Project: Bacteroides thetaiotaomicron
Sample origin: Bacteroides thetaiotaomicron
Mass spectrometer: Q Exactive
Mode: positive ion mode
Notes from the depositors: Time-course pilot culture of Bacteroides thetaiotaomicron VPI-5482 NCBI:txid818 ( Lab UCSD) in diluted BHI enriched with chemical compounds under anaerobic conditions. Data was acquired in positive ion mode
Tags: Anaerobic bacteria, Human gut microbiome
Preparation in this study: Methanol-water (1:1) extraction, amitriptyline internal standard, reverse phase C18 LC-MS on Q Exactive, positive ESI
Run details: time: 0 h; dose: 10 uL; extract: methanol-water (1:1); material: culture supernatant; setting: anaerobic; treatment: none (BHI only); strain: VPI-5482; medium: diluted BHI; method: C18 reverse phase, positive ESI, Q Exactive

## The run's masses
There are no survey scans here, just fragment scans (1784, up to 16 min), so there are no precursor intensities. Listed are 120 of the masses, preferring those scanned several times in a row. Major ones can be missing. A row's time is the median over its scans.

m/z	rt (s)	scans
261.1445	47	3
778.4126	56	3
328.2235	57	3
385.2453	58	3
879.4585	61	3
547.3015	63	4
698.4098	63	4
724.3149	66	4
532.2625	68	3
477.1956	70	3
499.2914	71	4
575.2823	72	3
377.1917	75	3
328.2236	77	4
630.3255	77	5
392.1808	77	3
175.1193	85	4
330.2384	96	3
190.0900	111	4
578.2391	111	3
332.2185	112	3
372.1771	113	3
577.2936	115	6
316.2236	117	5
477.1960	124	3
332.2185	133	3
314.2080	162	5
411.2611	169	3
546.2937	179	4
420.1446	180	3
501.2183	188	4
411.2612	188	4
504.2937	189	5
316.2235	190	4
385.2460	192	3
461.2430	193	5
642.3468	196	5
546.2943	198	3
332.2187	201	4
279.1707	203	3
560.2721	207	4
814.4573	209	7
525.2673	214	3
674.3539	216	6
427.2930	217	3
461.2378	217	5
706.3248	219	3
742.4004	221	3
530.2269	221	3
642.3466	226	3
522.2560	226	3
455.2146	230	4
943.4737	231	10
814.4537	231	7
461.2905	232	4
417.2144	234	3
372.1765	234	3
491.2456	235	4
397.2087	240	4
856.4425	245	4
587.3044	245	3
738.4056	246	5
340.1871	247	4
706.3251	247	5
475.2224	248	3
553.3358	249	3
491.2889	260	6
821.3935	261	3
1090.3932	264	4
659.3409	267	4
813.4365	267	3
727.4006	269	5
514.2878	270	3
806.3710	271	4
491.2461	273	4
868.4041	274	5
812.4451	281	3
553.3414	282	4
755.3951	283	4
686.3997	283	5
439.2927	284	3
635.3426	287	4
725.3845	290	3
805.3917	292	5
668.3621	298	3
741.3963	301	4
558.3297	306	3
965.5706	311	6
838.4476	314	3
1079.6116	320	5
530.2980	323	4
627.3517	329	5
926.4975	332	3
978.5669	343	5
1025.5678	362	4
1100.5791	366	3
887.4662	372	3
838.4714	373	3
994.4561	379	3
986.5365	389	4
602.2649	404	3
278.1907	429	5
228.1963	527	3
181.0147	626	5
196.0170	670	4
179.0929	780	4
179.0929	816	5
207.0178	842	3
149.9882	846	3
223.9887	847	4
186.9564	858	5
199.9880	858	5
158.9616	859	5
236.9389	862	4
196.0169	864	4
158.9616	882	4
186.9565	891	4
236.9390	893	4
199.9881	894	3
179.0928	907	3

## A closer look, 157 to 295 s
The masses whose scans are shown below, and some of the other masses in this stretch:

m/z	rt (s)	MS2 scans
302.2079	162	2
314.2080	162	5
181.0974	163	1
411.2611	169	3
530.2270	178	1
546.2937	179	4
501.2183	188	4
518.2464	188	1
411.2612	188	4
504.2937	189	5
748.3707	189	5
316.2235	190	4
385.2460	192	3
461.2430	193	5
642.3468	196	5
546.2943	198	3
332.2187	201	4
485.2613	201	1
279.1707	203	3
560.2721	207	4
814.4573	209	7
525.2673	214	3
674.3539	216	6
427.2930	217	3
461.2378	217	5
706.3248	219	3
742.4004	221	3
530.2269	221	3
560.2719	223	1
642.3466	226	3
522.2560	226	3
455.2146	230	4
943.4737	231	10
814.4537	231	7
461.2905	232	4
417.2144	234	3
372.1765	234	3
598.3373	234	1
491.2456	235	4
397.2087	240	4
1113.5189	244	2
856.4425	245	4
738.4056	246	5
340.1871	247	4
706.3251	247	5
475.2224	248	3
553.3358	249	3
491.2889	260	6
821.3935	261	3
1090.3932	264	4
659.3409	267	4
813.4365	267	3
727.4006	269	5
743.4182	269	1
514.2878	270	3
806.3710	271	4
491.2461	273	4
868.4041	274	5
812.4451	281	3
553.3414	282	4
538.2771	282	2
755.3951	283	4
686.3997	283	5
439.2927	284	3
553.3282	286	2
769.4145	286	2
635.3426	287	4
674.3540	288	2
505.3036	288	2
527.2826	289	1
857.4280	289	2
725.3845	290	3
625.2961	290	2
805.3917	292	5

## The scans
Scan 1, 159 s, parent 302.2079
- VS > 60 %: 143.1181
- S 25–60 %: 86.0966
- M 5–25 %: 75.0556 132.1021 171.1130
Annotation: Peaks explained: 171.1130 C8H15N2O2+, 143.1181 C7H15N2O+, 132.1021 C6H14NO2+, 86.0966 C5H12N+, 75.0556 C2H7N2O+. Likely formula C14H27N3O4 ([M+H]+, ion C14H28N3O4+). Estimated probability 0.99.
Possible structures for C14H27N3O4 [M+H]+ (probability): 0.17 Gly-Ile-Ile, CCC(C)C(NC(=O)C(NC(=O)CN)C(C)CC)C(=O)O; 0.05 Gly-Leu-Ile, CCC(C)C(NC(=O)C(CC(C)C)NC(=O)CN)C(=O)O; 0.04 Gly-Ile-Leu, CCC(C)C(NC(=O)CN)C(=O)NC(CC(C)C)C(=O)O; 0.74 something else

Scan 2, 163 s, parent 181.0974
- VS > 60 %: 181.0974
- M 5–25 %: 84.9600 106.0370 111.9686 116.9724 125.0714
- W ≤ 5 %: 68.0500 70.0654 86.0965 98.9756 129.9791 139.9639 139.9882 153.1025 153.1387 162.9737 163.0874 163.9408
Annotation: Mass differences fit H2O to 163.0874, CO to 153.1025. Tentative composition C9H13N2O2+. May be an in-source fragment.

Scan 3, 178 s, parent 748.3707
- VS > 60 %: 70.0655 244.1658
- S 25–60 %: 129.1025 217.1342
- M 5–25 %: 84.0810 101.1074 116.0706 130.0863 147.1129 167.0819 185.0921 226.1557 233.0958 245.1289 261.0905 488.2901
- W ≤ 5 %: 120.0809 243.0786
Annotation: Fragments: 244.1658 C11H22N3O3+, 70.0655 C4H8N+. [M+H]+ of C35H53N7O9S; probably CSCCC(NC(=O)C(N)CCC(=O)O)C(=O)N1CCCC1C(=O)NC(Cc1ccccc1)C(=O)N1CCCC1C(=O)NC(CCCCN)C(=O)O or a near isomer. Estimated probability 0.78. Likely class: Polypeptides.

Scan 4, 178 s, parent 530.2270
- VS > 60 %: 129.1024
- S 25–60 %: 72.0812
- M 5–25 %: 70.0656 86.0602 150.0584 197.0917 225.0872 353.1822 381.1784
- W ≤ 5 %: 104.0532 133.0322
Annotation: By mass alone: 129.1024 C6H13N2O+, 86.0602 C4H8NO+, 72.0812 C4H10N+, 70.0656 C4H8N+.

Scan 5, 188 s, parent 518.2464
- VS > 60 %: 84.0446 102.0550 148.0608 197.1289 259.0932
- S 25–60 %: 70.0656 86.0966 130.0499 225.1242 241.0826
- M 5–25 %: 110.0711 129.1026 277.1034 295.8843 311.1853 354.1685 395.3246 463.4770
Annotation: Fragments: 197.1289 C10H17N2O2+, 102.0550 C4H8NO2+. Likely formula C21H32N4O10 ([M+NH4]+, ion C21H36N5O10+). Estimated probability 0.89.
Possible structures for C21H32N4O10 [M+NH4]+ (probability): 0.13 CC(C)CC(NC(=O)C1CCC(=O)N1)C(=O)NC(CCC(=O)O)C(=O)NC(CCC(=O)O)C(=O)O (in silico); 0.07 CCC(C)C(NC(=O)C1CCC(=O)N1)C(=O)NC(CCC(=O)O)C(=O)NC(CCC(=O)O)C(=O)O (in silico); 0.80 something else

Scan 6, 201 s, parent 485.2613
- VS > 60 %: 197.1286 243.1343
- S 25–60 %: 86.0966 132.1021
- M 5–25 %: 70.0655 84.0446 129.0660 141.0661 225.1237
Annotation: Assigned ions: 243.1343 C11H19N2O4+, 197.1286 C10H17N2O2+, 132.1021 C6H14NO2+. Tentative composition C22H37N4O8+. Estimated probability 0.90.

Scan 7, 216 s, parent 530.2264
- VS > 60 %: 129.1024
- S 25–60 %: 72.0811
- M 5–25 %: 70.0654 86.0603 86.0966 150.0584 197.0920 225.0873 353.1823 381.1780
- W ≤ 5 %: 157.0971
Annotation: By mass alone: 129.1024 C6H13N2O+, 86.0966 C5H12N+, 86.0603 C4H8NO+, 72.0811 C4H10N+, 70.0654 C4H8N+.

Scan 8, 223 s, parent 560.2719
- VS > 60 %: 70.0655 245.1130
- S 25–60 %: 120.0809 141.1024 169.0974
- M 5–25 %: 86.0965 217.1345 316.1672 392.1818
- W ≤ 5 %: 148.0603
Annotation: Fragment formulas: 245.1130 C10H17N2O5+, 169.0974 C8H13N2O2+, 141.1024 C7H13N2O+, 70.0655 C4H8N+. [M+H]+ of C27H37N5O8; probably CC(N)C(=O)N1CCCC1C(=O)NC(Cc1ccccc1)C(=O)N1CCCC1C(=O)NC(CCC(=O)O)C(=O)O or a near isomer. Estimated probability 0.77. Likely class: Polypeptides.

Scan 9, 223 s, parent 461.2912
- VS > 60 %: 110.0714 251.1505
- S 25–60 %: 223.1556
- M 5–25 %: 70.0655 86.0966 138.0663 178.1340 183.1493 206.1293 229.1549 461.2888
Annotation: By mass alone: 138.0663 C6H8N3O+, 110.0714 C5H8N3+, 86.0966 C5H12N+, 70.0655 C4H8N+. Possible markers: 110.0714 (histidine immonium), 70.0655 (proline immonium).

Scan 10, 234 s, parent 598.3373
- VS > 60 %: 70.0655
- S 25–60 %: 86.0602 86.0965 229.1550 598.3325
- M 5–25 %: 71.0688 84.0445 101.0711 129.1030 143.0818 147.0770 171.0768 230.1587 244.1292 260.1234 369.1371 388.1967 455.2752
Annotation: By mass alone: 171.0768 C7H11N2O3+, 86.0965 C5H12N+, 86.0602 C4H8NO+, 84.0445 C4H6NO+, 70.0655 C4H8N+. Possible markers: 86.0965 (leucine or isoleucine immonium), 84.0445 (glutamate or glutamine fragment), 70.0655 (proline immonium).

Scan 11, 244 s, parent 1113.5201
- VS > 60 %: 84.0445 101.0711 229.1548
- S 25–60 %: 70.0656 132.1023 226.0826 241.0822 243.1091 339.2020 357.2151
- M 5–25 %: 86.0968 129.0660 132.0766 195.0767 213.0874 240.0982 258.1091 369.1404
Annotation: By mass alone: 132.1023 C6H14NO2+, 129.0660 C5H9N2O2+, 101.0711 C4H9N2O+, 84.0445 C4H6NO+, 70.0656 C4H8N+. Possible markers: 84.0445 (glutamate or glutamine fragment), 70.0656 (proline immonium).

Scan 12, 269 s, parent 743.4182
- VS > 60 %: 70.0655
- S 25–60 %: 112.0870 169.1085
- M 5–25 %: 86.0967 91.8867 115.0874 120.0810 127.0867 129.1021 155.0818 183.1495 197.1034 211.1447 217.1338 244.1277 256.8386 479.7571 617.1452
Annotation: By mass alone: 169.1085 C7H13N4O+, 155.0818 C7H11N2O2+, 112.0870 C5H10N3+, 86.0967 C5H12N+, 70.0655 C4H8N+. Possible markers: 86.0967 (leucine or isoleucine immonium), 70.0655 (proline immonium).

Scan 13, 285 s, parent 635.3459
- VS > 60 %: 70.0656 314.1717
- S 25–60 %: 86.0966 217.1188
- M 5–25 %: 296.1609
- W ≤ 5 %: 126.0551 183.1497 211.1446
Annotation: By mass alone: 86.0966 C5H12N+, 70.0656 C4H8N+. Possible markers: 86.0966 (leucine or isoleucine immonium), 70.0656 (proline immonium).

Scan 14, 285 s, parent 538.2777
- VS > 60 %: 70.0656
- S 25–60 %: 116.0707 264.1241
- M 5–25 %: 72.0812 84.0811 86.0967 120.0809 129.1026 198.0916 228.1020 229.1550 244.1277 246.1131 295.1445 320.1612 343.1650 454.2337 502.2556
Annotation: Mass differences fit 2 H2O to 502.2556. Fragment formulas: 264.1241 C14H18NO4+, 116.0707 C5H10NO2+, 70.0656 C4H8N+. Tentative composition C26H40N3O9+. Estimated probability 0.58.
Possible structures for C26H39N3O9 [M+H]+ (probability): 0.06 CC(C)CC(NC(=O)C1CCCN1C(=O)C(Cc1ccccc1)NCC(=O)C(O)C(O)C(O)CO)C(=O)O (in silico); 0.05 CCC(C)C(NC(=O)C1CCCN1C(=O)C(Cc1ccccc1)NCC(=O)C(O)C(O)C(O)CO)C(=O)O (in silico); 0.89 something else

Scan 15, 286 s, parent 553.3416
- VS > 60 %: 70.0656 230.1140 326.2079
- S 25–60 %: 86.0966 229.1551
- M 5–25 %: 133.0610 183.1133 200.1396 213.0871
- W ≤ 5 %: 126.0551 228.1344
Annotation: By mass alone: 86.0966 C5H12N+, 70.0656 C4H8N+. Possible markers: 86.0966 (leucine or isoleucine immonium), 70.0656 (proline immonium).

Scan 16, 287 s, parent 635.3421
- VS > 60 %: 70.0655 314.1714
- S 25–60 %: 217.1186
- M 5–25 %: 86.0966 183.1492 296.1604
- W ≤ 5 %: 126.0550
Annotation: Fragments: 314.1714 C14H24N3O5+, 217.1186 C9H17N2O4+, 70.0655 C4H8N+. Tentative composition C30H47N6O9+. Estimated probability 0.89.

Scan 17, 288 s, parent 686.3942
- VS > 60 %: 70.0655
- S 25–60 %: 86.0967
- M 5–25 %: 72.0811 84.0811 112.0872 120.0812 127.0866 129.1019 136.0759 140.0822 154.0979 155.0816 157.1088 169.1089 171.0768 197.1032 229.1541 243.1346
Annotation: By mass alone: 169.1089 C7H13N4O+, 155.0816 C7H11N2O2+, 112.0872 C5H10N3+, 86.0967 C5H12N+, 70.0655 C4H8N+. Possible markers: 86.0967 (leucine or isoleucine immonium), 70.0655 (proline immonium).

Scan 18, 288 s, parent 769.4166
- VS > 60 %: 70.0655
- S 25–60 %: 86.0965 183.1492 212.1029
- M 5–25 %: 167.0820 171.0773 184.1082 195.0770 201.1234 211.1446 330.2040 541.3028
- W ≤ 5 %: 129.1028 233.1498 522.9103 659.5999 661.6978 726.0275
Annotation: By mass alone: 167.0820 C8H11N2O2+, 86.0965 C5H12N+, 70.0655 C4H8N+. Possible markers: 86.0965 (leucine or isoleucine immonium), 70.0655 (proline immonium).

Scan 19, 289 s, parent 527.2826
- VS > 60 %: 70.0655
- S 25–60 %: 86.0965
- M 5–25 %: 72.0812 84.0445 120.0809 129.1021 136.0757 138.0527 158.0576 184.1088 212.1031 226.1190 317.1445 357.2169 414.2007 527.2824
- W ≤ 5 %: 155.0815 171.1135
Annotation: Tentative composition C26H40N4NaO6+. This ion alone may not settle the call. Estimated probability 0.69.

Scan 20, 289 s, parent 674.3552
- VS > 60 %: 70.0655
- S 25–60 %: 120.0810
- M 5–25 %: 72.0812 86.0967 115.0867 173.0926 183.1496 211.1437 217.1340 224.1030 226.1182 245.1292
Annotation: [M+H]+ of C32H47N7O9; a weak lead is CC(C)C(NC(=O)C(CO)NC(=O)C(CCC(N)=O)NC(=O)C1CCCN1C(=O)C1CCCN1C(=O)C(N)Cc1ccccc1)C(=O)O or something close to it. Estimated probability 0.68.

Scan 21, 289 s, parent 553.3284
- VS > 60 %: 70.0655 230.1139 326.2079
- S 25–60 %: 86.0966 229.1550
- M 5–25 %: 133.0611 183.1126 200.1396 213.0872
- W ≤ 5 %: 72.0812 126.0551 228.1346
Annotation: By mass alone: 86.0966 C5H12N+, 70.0655 C4H8N+. Possible markers: 86.0966 (leucine or isoleucine immonium), 70.0655 (proline immonium).

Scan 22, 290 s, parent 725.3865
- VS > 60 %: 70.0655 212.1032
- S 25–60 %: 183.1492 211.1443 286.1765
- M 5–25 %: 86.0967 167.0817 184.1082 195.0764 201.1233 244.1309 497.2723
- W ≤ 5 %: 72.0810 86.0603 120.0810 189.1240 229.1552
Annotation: Fragment formulas: 212.1032 C9H14N3O3+, 70.0655 C4H8N+. Tentative composition C32H53N8O11+. Estimated probability 0.79.

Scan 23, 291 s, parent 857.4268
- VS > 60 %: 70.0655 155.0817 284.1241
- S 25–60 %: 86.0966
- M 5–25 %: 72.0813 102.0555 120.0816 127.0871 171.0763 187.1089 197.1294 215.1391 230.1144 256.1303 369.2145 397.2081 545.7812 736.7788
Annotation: By mass alone: 155.0817 C7H11N2O2+, 127.0871 C6H11N2O+, 86.0966 C5H12N+, 72.0813 C4H10N+, 70.0655 C4H8N+. Possible markers: 86.0966 (leucine or isoleucine immonium), 70.0655 (proline immonium).

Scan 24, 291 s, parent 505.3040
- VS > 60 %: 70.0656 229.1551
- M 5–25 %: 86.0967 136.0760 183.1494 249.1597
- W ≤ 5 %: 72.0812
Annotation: Fragment formulas: 229.1551 C11H21N2O3+, 70.0656 C4H8N+. [M+H]+ of C26H40N4O6; a weak lead is CCC(C)C(NC(=O)C1CCCN1C(=O)C(NC(=O)C(N)Cc1ccc(O)cc1)C(C)CC)C(=O)O or something close to it. Estimated probability 0.53.

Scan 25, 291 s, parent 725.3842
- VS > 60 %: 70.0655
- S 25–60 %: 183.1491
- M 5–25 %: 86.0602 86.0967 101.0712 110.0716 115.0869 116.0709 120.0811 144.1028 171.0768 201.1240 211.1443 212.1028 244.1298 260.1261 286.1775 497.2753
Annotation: Tentative composition C32H53N8O11+. This scan alone may not settle the call. Estimated probability 0.77.

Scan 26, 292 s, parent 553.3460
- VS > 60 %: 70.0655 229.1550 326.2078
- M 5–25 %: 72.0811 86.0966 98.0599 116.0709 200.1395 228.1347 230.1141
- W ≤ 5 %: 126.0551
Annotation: By mass alone: 116.0709 C5H10NO2+, 98.0599 C5H8NO+, 86.0966 C5H12N+, 72.0811 C4H10N+, 70.0655 C4H8N+. Possible markers: 86.0966 (leucine or isoleucine immonium), 70.0655 (proline immonium).

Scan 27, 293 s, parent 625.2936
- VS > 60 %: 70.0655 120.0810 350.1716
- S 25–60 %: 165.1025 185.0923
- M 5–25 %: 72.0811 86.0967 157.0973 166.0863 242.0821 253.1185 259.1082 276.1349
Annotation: By mass alone: 165.1025 C9H13N2O+, 157.0973 C7H13N2O2+, 120.0810 C8H10N+, 86.0967 C5H12N+, 70.0655 C4H8N+. Possible markers: 120.0810 (phenylalanine immonium), 70.0655 (proline immonium). Candidate ion formulas, none certain: C25H45N4O14+, score 0.17.

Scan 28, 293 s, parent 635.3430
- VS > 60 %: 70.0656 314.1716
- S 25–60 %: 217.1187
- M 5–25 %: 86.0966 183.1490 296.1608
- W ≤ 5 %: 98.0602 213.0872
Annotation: Assigned ions: 314.1716 C14H24N3O5+, 217.1187 C9H17N2O4+, 70.0656 C4H8N+. Likely formula C30H46N6O9 ([M+H]+, ion C30H47N6O9+). Estimated probability 0.79.
Possible structures for C30H46N6O9 [M+H]+ (probability): 0.12 CC(C)CC(NC(=O)C1CCCN1C(=O)C1CCC(=O)N1)C(=O)N1CCCC1C(=O)N1CCCC1C(=O)NC(C(=O)O)C(C)O (in silico); 0.88 something else

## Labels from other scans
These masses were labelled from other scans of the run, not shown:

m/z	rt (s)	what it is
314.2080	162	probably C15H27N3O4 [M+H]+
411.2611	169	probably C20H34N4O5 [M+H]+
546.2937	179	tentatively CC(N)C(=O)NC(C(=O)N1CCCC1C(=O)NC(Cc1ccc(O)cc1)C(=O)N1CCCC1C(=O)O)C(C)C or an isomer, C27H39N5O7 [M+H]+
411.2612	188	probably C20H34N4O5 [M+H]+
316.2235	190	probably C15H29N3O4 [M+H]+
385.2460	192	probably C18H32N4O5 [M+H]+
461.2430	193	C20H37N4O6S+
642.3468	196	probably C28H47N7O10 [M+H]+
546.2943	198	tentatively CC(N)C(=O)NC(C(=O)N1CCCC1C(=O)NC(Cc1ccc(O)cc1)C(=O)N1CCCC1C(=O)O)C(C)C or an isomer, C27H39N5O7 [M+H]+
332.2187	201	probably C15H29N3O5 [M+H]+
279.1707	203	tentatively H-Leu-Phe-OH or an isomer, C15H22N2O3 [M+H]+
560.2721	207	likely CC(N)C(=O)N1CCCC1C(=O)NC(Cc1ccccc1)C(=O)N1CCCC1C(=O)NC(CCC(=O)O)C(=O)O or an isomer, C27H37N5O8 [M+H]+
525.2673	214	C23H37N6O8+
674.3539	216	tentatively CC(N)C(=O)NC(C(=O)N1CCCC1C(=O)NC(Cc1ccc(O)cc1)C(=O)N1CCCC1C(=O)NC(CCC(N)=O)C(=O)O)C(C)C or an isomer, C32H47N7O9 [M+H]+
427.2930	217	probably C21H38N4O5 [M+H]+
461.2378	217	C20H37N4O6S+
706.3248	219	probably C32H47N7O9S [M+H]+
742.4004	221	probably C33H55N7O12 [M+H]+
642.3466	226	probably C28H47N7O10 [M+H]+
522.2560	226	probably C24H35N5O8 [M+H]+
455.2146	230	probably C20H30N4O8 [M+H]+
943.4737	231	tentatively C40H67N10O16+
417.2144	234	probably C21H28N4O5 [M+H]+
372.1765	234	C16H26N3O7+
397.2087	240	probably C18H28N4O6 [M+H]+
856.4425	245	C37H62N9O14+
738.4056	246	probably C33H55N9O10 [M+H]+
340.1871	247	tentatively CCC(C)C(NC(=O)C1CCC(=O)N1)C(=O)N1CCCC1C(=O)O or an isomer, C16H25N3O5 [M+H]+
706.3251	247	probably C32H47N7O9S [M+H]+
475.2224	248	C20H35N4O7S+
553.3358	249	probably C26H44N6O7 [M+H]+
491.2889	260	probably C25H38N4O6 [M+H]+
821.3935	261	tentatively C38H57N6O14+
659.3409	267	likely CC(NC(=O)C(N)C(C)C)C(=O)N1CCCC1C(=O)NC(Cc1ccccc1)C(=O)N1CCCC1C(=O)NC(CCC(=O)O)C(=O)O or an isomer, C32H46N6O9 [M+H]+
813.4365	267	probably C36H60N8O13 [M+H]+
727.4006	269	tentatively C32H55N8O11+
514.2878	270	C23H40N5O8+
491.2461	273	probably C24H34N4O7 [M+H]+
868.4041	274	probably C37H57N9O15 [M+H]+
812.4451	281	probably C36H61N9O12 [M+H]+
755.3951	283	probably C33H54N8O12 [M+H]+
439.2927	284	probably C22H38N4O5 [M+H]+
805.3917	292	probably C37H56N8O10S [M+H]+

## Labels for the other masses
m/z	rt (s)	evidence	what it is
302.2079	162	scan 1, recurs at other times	probably C14H27N3O4 [M+H]+ (perhaps background, or a peak's tail)
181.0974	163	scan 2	tentatively C9H13N2O2+
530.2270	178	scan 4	unknown
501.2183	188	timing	probably [M+H]+ of the molecule that gives 518.2464 (C21H32N4O10)
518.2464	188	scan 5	probably C21H32N4O10 [M+NH4]+
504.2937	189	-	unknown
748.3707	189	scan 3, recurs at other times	likely CSCCC(NC(=O)C(N)CCC(=O)O)C(=O)N1CCCC1C(=O)NC(Cc1ccccc1)C(=O)N1CCCC1C(=O)NC(CCCCN)C(=O)O or an isomer, C35H53N7O9S [M+H]+ (perhaps background, or a peak's tail)
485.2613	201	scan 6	tentatively C22H37N4O8+
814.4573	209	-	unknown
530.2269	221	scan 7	unknown
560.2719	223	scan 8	likely CC(N)C(=O)N1CCCC1C(=O)NC(Cc1ccccc1)C(=O)N1CCCC1C(=O)NC(CCC(=O)O)C(=O)O or an isomer, C27H37N5O8 [M+H]+
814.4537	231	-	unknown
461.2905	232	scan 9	unknown
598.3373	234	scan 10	unknown
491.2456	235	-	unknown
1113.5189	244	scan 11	unknown
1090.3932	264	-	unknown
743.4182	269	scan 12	unknown
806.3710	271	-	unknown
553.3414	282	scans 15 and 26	unknown
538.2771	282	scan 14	tentatively C26H40N3O9+
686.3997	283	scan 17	unknown
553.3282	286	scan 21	unknown
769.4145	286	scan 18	unknown
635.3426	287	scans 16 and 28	probably C30H46N6O9 [M+H]+
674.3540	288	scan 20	tentatively CC(C)C(NC(=O)C(CO)NC(=O)C(CCC(N)=O)NC(=O)C1CCCN1C(=O)C1CCCN1C(=O)C(N)Cc1ccccc1)C(=O)O or an isomer, C32H47N7O9 [M+H]+
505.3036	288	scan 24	tentatively CCC(C)C(NC(=O)C1CCCN1C(=O)C(NC(=O)C(N)Cc1ccc(O)cc1)C(C)CC)C(=O)O or an isomer, C26H40N4O6 [M+H]+
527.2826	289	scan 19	tentatively C26H40N4NaO6+
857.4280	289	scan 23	unknown
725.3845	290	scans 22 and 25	tentatively C32H53N8O11+
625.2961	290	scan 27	unknown

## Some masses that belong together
- At 188 s, 2 masses probably come from one molecule, C21H32N4O10: 518.2464 [M+NH4]+ and 501.2183 [M+H]+.